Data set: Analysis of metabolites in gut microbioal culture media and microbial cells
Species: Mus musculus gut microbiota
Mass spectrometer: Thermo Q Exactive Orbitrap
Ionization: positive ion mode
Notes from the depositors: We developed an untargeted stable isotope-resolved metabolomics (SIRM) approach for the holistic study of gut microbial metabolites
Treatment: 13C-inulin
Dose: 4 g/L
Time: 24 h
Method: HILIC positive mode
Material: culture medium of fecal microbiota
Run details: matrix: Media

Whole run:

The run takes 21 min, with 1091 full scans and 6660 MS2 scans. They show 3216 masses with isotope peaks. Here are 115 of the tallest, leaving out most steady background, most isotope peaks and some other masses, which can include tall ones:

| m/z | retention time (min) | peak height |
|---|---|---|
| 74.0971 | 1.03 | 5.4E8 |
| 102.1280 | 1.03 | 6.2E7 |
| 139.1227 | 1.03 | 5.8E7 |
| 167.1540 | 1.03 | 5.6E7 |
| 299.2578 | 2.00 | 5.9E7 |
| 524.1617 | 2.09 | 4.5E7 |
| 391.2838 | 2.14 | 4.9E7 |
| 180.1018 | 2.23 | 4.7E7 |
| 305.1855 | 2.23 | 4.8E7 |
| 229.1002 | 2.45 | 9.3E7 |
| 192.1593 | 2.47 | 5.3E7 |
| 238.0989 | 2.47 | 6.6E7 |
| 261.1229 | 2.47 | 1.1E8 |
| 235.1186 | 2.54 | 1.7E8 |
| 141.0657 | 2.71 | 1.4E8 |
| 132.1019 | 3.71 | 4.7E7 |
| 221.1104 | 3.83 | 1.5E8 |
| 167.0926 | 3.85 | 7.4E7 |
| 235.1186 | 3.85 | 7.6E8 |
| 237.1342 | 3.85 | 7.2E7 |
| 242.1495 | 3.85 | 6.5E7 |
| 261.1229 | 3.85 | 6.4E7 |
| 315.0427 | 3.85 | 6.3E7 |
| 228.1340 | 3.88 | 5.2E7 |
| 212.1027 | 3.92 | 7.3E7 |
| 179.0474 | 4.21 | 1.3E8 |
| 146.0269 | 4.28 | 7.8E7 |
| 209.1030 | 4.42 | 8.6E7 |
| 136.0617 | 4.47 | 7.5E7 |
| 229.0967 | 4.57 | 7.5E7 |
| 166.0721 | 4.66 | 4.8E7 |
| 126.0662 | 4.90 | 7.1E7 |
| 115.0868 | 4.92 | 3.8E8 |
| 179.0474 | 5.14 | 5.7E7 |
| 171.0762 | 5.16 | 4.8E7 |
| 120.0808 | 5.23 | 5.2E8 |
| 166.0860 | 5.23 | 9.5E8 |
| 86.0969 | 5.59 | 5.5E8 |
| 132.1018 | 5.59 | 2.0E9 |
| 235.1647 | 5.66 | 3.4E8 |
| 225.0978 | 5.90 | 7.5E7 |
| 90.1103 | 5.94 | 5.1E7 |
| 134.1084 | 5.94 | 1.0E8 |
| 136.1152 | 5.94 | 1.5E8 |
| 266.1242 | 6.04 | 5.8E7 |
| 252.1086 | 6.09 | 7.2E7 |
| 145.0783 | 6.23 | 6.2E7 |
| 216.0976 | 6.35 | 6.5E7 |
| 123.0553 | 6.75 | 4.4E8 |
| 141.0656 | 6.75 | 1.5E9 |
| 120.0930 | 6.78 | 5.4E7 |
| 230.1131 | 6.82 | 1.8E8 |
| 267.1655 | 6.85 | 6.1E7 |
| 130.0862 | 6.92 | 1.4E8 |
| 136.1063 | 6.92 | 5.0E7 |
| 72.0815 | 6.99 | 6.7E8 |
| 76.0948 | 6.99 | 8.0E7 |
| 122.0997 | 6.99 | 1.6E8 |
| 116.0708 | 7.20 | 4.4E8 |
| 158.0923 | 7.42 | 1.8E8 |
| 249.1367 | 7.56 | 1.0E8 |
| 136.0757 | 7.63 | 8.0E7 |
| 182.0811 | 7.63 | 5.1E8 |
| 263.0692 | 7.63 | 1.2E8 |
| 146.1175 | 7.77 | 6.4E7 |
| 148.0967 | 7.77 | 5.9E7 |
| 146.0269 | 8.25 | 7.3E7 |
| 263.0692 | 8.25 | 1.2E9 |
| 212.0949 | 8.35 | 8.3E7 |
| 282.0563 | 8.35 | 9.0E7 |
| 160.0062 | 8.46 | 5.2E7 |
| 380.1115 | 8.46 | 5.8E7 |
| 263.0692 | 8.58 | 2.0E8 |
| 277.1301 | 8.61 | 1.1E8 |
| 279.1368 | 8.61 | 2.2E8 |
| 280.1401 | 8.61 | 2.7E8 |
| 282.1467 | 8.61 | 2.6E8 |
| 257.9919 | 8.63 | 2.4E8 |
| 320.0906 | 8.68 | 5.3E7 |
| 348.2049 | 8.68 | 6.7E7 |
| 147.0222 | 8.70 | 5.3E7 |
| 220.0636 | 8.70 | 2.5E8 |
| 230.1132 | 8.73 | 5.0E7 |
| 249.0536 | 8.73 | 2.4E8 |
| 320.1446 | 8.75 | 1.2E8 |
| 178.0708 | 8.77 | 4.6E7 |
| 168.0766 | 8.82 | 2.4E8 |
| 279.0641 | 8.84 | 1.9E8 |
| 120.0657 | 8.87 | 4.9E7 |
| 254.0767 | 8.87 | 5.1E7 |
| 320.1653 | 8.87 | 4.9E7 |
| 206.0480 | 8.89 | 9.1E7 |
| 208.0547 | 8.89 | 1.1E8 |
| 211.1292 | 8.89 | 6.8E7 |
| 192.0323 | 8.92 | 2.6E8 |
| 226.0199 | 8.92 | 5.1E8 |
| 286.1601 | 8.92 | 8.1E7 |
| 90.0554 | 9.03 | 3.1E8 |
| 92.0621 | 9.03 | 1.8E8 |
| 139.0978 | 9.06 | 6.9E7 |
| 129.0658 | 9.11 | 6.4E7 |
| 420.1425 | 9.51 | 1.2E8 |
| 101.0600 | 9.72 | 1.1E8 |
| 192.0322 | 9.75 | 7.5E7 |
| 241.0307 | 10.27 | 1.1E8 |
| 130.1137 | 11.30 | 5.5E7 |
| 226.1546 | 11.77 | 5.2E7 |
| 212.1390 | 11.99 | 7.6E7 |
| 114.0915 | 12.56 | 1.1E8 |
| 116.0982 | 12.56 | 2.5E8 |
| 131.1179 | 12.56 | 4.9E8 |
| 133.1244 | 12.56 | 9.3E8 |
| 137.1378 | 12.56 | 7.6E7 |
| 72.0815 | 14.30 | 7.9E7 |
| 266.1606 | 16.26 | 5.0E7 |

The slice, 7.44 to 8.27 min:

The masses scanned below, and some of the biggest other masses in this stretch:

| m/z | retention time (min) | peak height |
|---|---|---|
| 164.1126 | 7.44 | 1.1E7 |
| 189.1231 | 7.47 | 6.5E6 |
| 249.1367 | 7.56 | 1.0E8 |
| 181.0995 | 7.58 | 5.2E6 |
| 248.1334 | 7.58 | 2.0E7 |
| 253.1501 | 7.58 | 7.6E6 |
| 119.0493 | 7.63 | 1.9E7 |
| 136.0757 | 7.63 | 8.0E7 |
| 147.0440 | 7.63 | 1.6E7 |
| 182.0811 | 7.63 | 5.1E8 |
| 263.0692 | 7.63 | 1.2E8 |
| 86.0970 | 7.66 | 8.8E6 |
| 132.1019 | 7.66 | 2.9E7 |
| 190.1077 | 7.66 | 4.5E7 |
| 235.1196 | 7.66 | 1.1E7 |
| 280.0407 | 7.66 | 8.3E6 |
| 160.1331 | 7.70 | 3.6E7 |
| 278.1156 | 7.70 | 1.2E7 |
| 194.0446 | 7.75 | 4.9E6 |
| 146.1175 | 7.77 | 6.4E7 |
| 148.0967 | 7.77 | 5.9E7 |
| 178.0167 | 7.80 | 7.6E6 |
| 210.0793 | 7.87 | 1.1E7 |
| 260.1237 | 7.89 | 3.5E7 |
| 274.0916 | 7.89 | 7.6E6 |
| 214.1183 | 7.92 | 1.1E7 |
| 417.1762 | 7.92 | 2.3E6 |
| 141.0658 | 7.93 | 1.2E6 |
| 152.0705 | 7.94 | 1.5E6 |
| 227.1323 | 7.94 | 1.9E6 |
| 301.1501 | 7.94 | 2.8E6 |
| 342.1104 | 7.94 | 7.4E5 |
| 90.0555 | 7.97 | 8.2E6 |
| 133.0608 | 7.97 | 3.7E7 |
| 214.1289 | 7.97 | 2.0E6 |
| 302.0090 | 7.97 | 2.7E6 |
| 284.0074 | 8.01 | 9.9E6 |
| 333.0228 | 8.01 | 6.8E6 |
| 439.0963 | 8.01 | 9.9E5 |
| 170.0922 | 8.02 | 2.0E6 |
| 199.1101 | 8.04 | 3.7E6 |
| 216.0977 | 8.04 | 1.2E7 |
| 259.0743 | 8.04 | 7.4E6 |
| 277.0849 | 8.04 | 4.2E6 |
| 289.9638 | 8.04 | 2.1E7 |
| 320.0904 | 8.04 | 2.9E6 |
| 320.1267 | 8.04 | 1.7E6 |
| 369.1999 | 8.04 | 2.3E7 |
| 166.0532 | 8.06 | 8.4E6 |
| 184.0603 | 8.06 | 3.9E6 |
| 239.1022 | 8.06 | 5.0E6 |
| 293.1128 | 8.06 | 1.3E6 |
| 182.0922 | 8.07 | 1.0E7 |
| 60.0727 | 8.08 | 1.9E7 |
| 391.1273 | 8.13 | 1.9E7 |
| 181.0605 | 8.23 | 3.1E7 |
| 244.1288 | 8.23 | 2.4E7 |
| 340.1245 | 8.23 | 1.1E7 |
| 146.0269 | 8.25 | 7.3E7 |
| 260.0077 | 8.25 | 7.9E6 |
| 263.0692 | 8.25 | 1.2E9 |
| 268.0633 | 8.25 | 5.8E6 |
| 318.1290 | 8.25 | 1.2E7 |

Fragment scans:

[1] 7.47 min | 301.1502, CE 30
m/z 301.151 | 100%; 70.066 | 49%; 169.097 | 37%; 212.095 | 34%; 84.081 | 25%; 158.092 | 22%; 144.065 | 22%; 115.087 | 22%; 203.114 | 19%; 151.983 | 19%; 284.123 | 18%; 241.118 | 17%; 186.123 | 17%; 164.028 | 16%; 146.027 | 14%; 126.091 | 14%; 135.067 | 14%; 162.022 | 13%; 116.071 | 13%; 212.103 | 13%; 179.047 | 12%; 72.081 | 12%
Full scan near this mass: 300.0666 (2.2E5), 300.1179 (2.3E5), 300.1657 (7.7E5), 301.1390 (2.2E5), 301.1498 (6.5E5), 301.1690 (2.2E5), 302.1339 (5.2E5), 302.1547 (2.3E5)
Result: Mass differences fit NH3 to 284.123. Fragments with one fitting formula: 158.092 C6H12N3O2+, 144.065 C6H10NO3+, 135.067 C6H7N4+, 126.091 C7H12NO+, 116.071 C5H10NO2+, 115.087 C5H11N2O+, 84.081 C5H10N+, 72.081 C4H10N+, 70.066 C4H8N+. Possible markers: 84.081 (lysine or pipecolate immonium), 70.066 (proline immonium). Formula: undetermined. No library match.

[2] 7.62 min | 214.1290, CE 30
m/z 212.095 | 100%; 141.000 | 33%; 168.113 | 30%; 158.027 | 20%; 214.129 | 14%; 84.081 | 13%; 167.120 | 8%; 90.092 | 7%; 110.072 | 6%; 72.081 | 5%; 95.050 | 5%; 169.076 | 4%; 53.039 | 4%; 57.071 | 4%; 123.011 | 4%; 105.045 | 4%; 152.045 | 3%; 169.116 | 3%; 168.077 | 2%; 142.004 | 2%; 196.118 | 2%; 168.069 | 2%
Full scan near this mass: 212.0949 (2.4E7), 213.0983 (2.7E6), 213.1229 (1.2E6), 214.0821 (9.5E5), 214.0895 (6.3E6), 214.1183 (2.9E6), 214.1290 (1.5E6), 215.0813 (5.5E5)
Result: Fragments with one fitting formula: 168.113 C8H14N3O+, 110.072 C5H8N3+, 90.092 C4H12NO+. Formula: undetermined. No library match. The spectrum may be mixed.

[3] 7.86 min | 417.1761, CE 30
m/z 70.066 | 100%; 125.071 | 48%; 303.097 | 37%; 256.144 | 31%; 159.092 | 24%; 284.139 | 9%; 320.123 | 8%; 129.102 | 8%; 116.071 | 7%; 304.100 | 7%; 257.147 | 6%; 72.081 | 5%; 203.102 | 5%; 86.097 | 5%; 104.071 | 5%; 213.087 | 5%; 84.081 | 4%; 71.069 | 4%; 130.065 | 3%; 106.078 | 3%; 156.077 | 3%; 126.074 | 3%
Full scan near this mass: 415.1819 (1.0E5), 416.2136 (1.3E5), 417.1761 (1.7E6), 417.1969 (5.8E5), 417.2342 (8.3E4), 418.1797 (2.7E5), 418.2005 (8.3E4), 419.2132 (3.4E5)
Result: [M+H]+ of C20H24N4O6; a weak lead is O=C(O)CC(NC(=O)C(Cc1c[nH]c2ccccc12)NC(=O)C1CCCN1)C(=O)O or something close to it. (p = 0.69).
Assigned peaks: 70.066 = C4H8N+; 72.081 = C4H10N+; 84.081 = C5H10N+; 86.097 = C5H12N+; 104.071 = C4H10NO2+; 116.071 = C5H10NO2+; 125.071 = C6H9N2O+; 129.102 = C6H13N2O+; 159.092 = C10H11N2+; 203.102 = C8H15N2O4+; 213.087 = C9H13N2O4+; 256.144 = C15H18N3O+; 284.139 = C16H18N3O2+; 303.097 = C15H15N2O5+

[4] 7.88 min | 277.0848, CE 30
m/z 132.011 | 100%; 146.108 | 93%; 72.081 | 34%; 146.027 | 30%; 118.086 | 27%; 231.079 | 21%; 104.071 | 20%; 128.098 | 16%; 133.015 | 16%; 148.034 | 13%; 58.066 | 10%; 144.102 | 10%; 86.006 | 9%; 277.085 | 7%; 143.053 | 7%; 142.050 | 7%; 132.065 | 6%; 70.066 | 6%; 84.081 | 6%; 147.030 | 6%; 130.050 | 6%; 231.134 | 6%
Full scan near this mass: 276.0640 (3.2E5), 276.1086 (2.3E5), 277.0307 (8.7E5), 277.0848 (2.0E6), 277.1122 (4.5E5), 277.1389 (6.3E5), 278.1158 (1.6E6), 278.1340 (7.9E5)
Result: C10H17N2O5S+; most likely C10H16N2O5S as [M+H]+. No structure assigned. (p = 0.87) Class: Carboxylic acids and derivatives. A better scan would help confirm this. The spectrum may be mixed.
Assigned peaks: 58.066 = C3H8N+; 70.066 = C4H8N+; 72.081 = C4H10N+; 84.081 = C5H10N+; 86.006 = C3H4NS+; 104.071 = C4H10NO2+; 118.086 = C5H12NO2+; 130.050 = C5H8NO3+; 132.011 = C4H6NO2S+; 132.065 = C5H10NO3+; 142.050 = C6H8NO3+; 143.053 = C7H11OS+; 144.102 = C7H14NO2+; 146.027 = C5H8NO2S+; 148.034 = C9H8S+•; 231.079 = C9H15N2O3S+; 277.085 = C10H17N2O5S+ (precursor)

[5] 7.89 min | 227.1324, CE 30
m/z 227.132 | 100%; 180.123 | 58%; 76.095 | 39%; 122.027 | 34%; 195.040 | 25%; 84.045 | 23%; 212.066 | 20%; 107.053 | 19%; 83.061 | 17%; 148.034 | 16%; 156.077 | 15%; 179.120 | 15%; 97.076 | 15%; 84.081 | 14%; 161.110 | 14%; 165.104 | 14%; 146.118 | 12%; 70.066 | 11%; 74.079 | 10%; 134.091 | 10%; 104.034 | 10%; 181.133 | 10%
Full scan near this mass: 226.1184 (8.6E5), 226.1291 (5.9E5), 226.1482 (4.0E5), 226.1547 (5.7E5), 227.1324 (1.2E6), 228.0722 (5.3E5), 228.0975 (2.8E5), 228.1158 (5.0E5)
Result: Fragments with one fitting formula: 97.076 C5H9N2+, 84.081 C5H10N+, 83.061 C4H7N2+, 70.066 C4H8N+. Possible markers: 84.081 (lysine or pipecolate immonium), 70.066 (proline immonium). Formula: undetermined. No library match.

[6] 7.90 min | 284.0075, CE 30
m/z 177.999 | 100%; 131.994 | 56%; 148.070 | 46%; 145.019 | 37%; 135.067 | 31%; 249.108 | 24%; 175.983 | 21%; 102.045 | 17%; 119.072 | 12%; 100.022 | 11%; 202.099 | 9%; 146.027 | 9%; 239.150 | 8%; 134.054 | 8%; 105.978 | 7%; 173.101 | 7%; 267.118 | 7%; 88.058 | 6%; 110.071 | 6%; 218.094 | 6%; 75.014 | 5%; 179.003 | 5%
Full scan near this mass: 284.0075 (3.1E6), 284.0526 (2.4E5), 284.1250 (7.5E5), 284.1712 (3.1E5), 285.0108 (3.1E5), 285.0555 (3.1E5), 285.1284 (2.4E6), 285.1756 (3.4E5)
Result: Formula: undetermined. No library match.

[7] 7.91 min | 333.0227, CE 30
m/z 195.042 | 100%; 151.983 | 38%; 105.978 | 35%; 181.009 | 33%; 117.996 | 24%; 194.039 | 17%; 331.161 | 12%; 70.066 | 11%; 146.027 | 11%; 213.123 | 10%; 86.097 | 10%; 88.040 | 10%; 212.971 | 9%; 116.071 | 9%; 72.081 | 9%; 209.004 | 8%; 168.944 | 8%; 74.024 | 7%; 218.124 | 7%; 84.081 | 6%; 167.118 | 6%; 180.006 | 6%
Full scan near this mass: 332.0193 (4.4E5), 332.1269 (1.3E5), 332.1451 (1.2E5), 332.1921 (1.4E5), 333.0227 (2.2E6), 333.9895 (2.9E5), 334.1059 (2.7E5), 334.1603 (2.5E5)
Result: Fragments with one fitting formula: 116.071 C5H10NO2+, 88.040 C3H6NO2+, 86.097 C5H12N+, 84.081 C5H10N+, 74.024 C2H4NO2+, 72.081 C4H10N+, 70.066 C4H8N+. Formula: undetermined. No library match.

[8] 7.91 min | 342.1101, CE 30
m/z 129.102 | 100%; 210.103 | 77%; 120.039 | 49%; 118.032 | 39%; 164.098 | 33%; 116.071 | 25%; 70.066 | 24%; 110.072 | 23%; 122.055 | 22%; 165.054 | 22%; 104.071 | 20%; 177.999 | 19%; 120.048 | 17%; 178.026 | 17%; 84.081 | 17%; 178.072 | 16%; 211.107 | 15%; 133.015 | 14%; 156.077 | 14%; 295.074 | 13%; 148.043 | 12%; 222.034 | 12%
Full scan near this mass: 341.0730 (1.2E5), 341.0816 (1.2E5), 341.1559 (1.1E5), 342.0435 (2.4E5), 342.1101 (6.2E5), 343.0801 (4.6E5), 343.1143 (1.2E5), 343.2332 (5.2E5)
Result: Fragments with one fitting formula: 156.077 C6H10N3O2+, 129.102 C6H13N2O+, 116.071 C5H10NO2+, 110.072 C5H8N3+, 104.071 C4H10NO2+, 84.081 C5H10N+, 70.066 C4H8N+. Possible markers: 110.072 (histidine immonium), 84.081 (lysine or pipecolate immonium), 70.066 (proline immonium). Formula: undetermined. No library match.

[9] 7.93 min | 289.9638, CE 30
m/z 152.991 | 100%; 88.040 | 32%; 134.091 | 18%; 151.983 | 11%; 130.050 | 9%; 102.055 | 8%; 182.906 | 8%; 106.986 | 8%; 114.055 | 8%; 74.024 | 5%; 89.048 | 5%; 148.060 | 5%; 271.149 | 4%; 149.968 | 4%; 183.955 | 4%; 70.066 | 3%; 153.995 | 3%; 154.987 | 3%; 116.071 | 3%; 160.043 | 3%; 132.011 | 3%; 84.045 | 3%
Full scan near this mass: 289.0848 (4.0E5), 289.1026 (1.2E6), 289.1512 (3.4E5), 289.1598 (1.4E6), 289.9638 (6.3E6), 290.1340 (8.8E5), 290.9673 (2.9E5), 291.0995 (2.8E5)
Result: Fragments with one fitting formula: 88.040 C3H6NO2+, 74.024 C2H4NO2+. Formula: undetermined. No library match.

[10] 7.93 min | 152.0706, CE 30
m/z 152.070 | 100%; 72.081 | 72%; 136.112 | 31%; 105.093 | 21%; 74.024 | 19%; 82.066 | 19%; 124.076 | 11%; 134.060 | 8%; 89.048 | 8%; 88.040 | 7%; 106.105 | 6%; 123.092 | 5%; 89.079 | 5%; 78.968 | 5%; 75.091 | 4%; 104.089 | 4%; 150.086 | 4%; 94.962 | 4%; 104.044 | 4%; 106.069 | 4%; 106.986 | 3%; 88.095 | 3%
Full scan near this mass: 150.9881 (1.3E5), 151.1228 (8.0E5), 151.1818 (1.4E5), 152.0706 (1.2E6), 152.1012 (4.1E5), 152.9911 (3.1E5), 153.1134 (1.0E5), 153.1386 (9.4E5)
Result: The ion is C8H10NO2+.

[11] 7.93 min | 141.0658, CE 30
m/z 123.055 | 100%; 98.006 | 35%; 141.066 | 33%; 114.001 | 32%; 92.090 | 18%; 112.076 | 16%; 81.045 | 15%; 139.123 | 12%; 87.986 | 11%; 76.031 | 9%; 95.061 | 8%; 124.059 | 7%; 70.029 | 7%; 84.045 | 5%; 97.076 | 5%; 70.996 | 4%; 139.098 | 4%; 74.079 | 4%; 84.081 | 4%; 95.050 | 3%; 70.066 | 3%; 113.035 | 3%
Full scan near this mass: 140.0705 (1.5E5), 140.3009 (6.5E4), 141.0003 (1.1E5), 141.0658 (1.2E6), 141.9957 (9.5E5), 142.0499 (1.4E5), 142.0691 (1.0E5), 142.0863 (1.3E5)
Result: C6H9N2O2+; most likely C6H8N2O2 as [M+H]+. No structure assigned.

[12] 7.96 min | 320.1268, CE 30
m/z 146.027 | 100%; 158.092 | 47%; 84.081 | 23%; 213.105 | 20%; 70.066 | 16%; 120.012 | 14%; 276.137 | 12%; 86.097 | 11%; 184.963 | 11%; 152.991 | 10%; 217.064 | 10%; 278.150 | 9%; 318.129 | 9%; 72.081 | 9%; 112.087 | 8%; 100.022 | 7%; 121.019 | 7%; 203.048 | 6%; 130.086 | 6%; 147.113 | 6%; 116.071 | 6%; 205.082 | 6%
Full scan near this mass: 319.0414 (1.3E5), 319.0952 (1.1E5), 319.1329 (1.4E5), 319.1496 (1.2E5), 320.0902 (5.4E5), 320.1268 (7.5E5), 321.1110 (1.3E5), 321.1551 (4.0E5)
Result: Tentative composition C12H22N3O5S+. (p = 0.58).
Assigned peaks: 70.066 = C4H8N+; 72.081 = C4H10N+; 84.081 = C5H10N+; 86.097 = C5H12N+; 100.022 = C4H6NS+; 112.087 = C5H10N3+; 116.071 = C5H10NO2+; 120.012 = C3H6NO2S+; 130.086 = C6H12NO2+; 146.027 = C5H8NO2S+; 147.113 = C6H15N2O2+; 158.092 = C6H12N3O2+; 203.048 = C7H11N2O3S+; 205.082 = C7H13N2O5+; 213.105 = C10H17N2OS+; 217.064 = C8H13N2O3S+; 276.137 = C11H22N3O3S+

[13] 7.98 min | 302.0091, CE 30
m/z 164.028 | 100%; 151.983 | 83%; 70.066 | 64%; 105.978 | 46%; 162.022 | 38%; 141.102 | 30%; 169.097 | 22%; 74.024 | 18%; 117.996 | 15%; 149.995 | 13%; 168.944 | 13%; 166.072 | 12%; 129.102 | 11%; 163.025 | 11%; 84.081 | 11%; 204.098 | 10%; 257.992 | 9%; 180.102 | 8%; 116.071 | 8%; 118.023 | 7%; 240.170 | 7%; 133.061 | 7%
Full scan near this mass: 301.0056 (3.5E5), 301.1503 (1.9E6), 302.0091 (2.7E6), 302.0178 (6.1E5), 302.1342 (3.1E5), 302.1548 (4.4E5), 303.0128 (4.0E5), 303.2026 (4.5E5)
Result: Fragments with one fitting formula: 84.081 C5H10N+, 74.024 C2H4NO2+, 70.066 C4H8N+. Possible markers: 70.066 (proline immonium). Formula: undetermined. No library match.

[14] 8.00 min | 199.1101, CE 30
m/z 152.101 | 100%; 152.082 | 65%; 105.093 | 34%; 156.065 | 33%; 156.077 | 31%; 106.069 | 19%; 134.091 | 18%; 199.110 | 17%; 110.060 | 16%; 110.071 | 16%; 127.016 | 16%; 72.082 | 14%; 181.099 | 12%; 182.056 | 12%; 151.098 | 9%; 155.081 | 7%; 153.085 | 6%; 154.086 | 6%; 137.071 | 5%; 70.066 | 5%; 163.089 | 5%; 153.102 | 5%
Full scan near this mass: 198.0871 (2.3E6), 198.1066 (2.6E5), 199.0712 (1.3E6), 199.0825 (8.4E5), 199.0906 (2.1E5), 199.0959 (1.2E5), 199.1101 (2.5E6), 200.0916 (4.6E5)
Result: Fragments with one fitting formula: 72.082 C4H10N+. Formula: undetermined. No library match. The spectrum may be mixed.

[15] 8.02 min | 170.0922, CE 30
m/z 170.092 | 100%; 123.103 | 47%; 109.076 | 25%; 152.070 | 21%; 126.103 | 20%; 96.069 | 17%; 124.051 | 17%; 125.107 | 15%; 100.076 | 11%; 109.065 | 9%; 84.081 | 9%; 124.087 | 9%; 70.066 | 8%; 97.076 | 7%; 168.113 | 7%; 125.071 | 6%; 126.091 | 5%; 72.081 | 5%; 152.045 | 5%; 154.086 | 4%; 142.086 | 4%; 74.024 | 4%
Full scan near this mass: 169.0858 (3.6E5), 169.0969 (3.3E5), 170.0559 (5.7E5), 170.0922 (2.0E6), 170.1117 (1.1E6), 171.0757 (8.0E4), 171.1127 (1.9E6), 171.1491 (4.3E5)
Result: C7H12N3O2+; most likely C7H11N3O2 as [M+H]+. No structure assigned. (p = 0.96).
Possible structures for C7H11N3O2 [M+H]+ (probability): 3-methylhistidine, Cn1cncc1CC(N)C(=O)O, p=14%; 1-Methyl-L-histidine, Cn1cnc(CC(N)C(=O)O)c1, p=10%; not listed, p=76%
Assigned peaks: 70.066 = C4H8N+; 72.081 = C4H10N+; 74.024 = C2H4NO2+; 84.081 = C5H10N+; 97.076 = C5H9N2+; 100.076 = C5H10NO+; 109.076 = C6H9N2+; 124.051 = C5H6N3O+; 124.087 = C6H10N3+; 125.071 = C6H9N2O+; 126.103 = C6H12N3+; 170.092 = C7H12N3O2+ (precursor)

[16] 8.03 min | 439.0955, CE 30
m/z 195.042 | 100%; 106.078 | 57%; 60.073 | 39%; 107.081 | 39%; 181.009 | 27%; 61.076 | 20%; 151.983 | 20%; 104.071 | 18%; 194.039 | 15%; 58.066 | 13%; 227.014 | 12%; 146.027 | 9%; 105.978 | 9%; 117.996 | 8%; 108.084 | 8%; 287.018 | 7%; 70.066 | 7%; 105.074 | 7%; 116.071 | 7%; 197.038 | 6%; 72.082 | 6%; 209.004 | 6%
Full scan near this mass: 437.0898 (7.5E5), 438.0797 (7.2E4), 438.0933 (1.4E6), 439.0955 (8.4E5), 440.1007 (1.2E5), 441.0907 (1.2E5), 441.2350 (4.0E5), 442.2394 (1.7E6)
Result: Fragments with one fitting formula: 116.071 C5H10NO2+, 104.071 C4H10NO2+, 72.082 C4H10N+, 70.066 C4H8N+, 61.076 C2H9N2+. Formula: undetermined. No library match.

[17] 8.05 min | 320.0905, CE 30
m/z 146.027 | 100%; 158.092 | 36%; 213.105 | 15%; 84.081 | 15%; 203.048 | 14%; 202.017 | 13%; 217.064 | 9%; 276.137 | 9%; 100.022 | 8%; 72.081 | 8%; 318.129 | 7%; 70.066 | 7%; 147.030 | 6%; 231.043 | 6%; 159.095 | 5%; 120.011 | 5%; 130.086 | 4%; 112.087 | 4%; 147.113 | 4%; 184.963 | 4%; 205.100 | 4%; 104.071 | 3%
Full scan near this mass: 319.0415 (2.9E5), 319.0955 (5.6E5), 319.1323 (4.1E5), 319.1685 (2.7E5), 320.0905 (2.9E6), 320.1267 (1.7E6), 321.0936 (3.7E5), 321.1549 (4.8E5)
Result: Ranked ion formulas (unconfirmed): C11H18N3O6S+ 0.79. Top candidate: [M+H]+ of C11H17N3O6S. If C11H18N3O6S+: assigned product ions: 231.043 C8H11N2O4S+, 217.064 C8H13N2O3S+, 213.105 C10H17N2OS+, 203.048 C7H11N2O3S+, 202.017 C7H8NO4S+, 158.092 C6H12N3O2+, 146.027 C5H8NO2S+, 130.086 C6H12NO2+, 120.011 C3H6NO2S+, 100.022 C4H6NS+, 84.081 C5H10N+, 72.081 C4H10N+, 70.066 C4H8N+. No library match.

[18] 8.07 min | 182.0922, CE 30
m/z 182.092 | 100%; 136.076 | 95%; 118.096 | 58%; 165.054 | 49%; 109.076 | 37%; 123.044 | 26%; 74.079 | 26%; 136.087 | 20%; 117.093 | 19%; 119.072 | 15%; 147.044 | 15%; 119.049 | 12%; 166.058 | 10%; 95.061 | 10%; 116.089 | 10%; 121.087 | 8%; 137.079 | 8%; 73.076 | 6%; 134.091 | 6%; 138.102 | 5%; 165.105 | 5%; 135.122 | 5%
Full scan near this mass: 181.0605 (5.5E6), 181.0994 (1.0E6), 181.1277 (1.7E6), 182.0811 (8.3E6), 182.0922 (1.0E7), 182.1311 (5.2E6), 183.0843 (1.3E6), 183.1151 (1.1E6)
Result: The ion is C8H12N3O2+. This ion alone may not settle the call. The spectrum may be mixed.

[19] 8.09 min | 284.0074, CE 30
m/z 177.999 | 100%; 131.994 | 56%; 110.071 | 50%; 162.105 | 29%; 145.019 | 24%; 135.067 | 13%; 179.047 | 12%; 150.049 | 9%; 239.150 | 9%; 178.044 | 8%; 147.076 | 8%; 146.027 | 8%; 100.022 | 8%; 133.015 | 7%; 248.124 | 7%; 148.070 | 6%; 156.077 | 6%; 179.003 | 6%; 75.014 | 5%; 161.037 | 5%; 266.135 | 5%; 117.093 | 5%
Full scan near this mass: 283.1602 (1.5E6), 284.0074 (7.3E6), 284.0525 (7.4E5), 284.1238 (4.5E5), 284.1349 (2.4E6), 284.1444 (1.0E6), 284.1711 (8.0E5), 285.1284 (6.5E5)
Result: Formula: undetermined. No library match.

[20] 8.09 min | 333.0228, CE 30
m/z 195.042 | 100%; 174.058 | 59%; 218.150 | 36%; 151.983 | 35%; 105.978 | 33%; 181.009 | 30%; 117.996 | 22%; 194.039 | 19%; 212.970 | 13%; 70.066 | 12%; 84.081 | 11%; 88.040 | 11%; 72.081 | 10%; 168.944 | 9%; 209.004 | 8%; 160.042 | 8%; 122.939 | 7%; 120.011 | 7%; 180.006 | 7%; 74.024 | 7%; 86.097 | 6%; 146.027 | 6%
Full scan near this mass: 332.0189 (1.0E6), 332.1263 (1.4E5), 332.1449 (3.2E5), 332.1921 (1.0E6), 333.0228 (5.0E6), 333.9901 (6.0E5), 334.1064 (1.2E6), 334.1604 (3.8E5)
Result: Fragments with one fitting formula: 88.040 C3H6NO2+, 86.097 C5H12N+, 84.081 C5H10N+, 74.024 C2H4NO2+, 72.081 C4H10N+, 70.066 C4H8N+. Formula: undetermined. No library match.

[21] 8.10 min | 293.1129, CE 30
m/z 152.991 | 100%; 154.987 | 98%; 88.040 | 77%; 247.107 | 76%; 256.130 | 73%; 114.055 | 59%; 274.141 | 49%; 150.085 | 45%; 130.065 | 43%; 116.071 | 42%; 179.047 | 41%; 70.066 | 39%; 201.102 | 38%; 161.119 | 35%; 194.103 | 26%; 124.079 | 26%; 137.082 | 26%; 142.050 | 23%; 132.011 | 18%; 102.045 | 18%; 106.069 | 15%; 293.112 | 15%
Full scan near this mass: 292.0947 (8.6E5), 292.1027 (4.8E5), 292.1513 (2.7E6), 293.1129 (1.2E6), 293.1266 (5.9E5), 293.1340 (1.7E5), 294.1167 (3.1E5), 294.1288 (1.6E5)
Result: Tentative composition C14H17N2O5+.

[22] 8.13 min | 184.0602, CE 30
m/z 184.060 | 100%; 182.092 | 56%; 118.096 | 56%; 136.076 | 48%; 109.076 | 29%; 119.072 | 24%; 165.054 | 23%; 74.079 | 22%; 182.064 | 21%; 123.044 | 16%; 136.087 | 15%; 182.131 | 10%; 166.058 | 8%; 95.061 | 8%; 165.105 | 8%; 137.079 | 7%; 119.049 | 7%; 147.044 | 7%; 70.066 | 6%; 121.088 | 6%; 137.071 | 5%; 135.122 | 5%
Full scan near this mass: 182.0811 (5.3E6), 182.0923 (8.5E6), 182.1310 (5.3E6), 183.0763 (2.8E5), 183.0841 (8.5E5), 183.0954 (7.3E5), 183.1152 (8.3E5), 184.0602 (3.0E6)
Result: Tentative composition C8H10NO4+. This ion alone may not settle the call. Much of the strong signal is not assigned to this ion.

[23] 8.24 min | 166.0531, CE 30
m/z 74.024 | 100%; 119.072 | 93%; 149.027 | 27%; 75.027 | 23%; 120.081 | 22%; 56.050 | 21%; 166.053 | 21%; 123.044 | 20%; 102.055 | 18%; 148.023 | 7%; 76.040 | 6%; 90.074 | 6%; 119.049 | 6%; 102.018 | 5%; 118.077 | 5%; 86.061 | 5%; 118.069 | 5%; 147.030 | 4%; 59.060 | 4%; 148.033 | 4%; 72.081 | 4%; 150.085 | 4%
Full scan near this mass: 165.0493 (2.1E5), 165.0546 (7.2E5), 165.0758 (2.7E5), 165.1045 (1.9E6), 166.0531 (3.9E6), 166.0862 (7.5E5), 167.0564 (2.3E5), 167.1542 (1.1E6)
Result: [M+H]+ of C5H11NO3S, probably Methionine sulfoxide, C[S+]([O-])CCC(N)C(=O)O. (p = 0.81). Class: Carboxylic acids and derivatives. A better scan would help confirm this.
Possible structures for C5H11NO3S [M+H]+ (probability): Methionine sulfoxide, C[S+]([O-])CCC(N)C(=O)O, p=81%; not listed, p=19%
Assigned peaks: 56.050 = C3H6N+; 72.081 = C4H10N+; 74.024 = C2H4NO2+; 76.040 = C2H6NO2+; 86.061 = C4H8NO+; 102.055 = C4H8NO2+ (*CCC(N)C(=O)O); 149.027 = C5H9O3S+; 166.053 = C5H12NO3S+ (precursor)

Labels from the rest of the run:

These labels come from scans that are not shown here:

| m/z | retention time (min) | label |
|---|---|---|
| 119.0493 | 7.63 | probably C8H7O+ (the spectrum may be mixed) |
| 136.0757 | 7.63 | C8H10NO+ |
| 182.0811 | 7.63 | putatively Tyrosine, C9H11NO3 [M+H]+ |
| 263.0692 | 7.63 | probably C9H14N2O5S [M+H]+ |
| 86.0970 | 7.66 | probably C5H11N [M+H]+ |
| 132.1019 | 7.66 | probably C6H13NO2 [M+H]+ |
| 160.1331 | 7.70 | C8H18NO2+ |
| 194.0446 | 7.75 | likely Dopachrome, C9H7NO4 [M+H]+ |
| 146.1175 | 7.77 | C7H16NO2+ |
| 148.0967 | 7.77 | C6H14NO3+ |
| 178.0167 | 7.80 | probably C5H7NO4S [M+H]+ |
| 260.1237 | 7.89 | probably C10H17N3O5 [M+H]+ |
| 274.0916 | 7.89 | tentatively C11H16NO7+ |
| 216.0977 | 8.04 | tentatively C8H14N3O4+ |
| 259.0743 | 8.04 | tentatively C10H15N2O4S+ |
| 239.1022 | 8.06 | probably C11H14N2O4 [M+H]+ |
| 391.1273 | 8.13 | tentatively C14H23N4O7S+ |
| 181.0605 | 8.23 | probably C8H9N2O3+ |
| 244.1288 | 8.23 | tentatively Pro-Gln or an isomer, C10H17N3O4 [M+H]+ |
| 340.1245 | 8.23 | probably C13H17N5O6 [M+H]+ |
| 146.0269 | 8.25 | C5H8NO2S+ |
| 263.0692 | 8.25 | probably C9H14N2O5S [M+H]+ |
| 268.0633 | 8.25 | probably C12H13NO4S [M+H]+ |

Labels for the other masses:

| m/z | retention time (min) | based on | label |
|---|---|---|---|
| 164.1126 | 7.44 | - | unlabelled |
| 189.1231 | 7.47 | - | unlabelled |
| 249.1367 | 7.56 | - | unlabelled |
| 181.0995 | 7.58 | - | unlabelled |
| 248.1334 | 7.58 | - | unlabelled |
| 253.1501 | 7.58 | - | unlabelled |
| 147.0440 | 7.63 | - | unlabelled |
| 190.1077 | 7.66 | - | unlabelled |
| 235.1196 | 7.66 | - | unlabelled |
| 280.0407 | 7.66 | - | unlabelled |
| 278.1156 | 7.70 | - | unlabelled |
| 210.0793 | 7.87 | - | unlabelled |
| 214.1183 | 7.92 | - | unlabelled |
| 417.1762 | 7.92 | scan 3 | tentatively O=C(O)CC(NC(=O)C(Cc1c[nH]c2ccccc12)NC(=O)C1CCCN1)C(=O)O or an isomer, C20H24N4O6 [M+H]+ |
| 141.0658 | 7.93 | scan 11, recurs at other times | probably C6H8N2O2 [M+H]+ (perhaps background, or a peak's tail) |
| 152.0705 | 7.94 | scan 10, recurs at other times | probably C8H10NO2+ (perhaps background, or a peak's tail) |
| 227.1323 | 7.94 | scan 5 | unlabelled |
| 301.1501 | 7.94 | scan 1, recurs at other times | unlabelled (perhaps background, or a peak's tail) |
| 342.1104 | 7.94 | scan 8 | unlabelled |
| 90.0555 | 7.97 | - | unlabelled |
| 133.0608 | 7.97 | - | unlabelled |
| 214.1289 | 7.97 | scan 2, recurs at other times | unlabelled (perhaps background, or a peak's tail) |
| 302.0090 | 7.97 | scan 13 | unlabelled |
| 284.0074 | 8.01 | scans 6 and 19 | unlabelled |
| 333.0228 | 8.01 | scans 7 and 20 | unlabelled |
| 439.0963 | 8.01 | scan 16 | unlabelled |
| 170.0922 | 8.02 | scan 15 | probably C7H11N3O2 [M+H]+ |
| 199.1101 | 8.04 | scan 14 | unlabelled |
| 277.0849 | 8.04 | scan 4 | probably C10H16N2O5S [M+H]+ (the spectrum may be mixed) |
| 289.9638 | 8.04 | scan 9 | unlabelled |
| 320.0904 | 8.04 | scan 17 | unlabelled |
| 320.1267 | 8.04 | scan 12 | tentatively C12H22N3O5S+ |
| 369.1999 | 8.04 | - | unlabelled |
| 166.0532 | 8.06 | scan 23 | likely Methionine sulfoxide, C5H11NO3S [M+H]+ |
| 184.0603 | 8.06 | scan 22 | tentatively C8H10NO4+ (the spectrum may be mixed) |
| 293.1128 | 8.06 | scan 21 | tentatively C14H17N2O5+ |
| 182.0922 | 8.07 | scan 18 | probably C8H12N3O2+ (the spectrum may be mixed) |
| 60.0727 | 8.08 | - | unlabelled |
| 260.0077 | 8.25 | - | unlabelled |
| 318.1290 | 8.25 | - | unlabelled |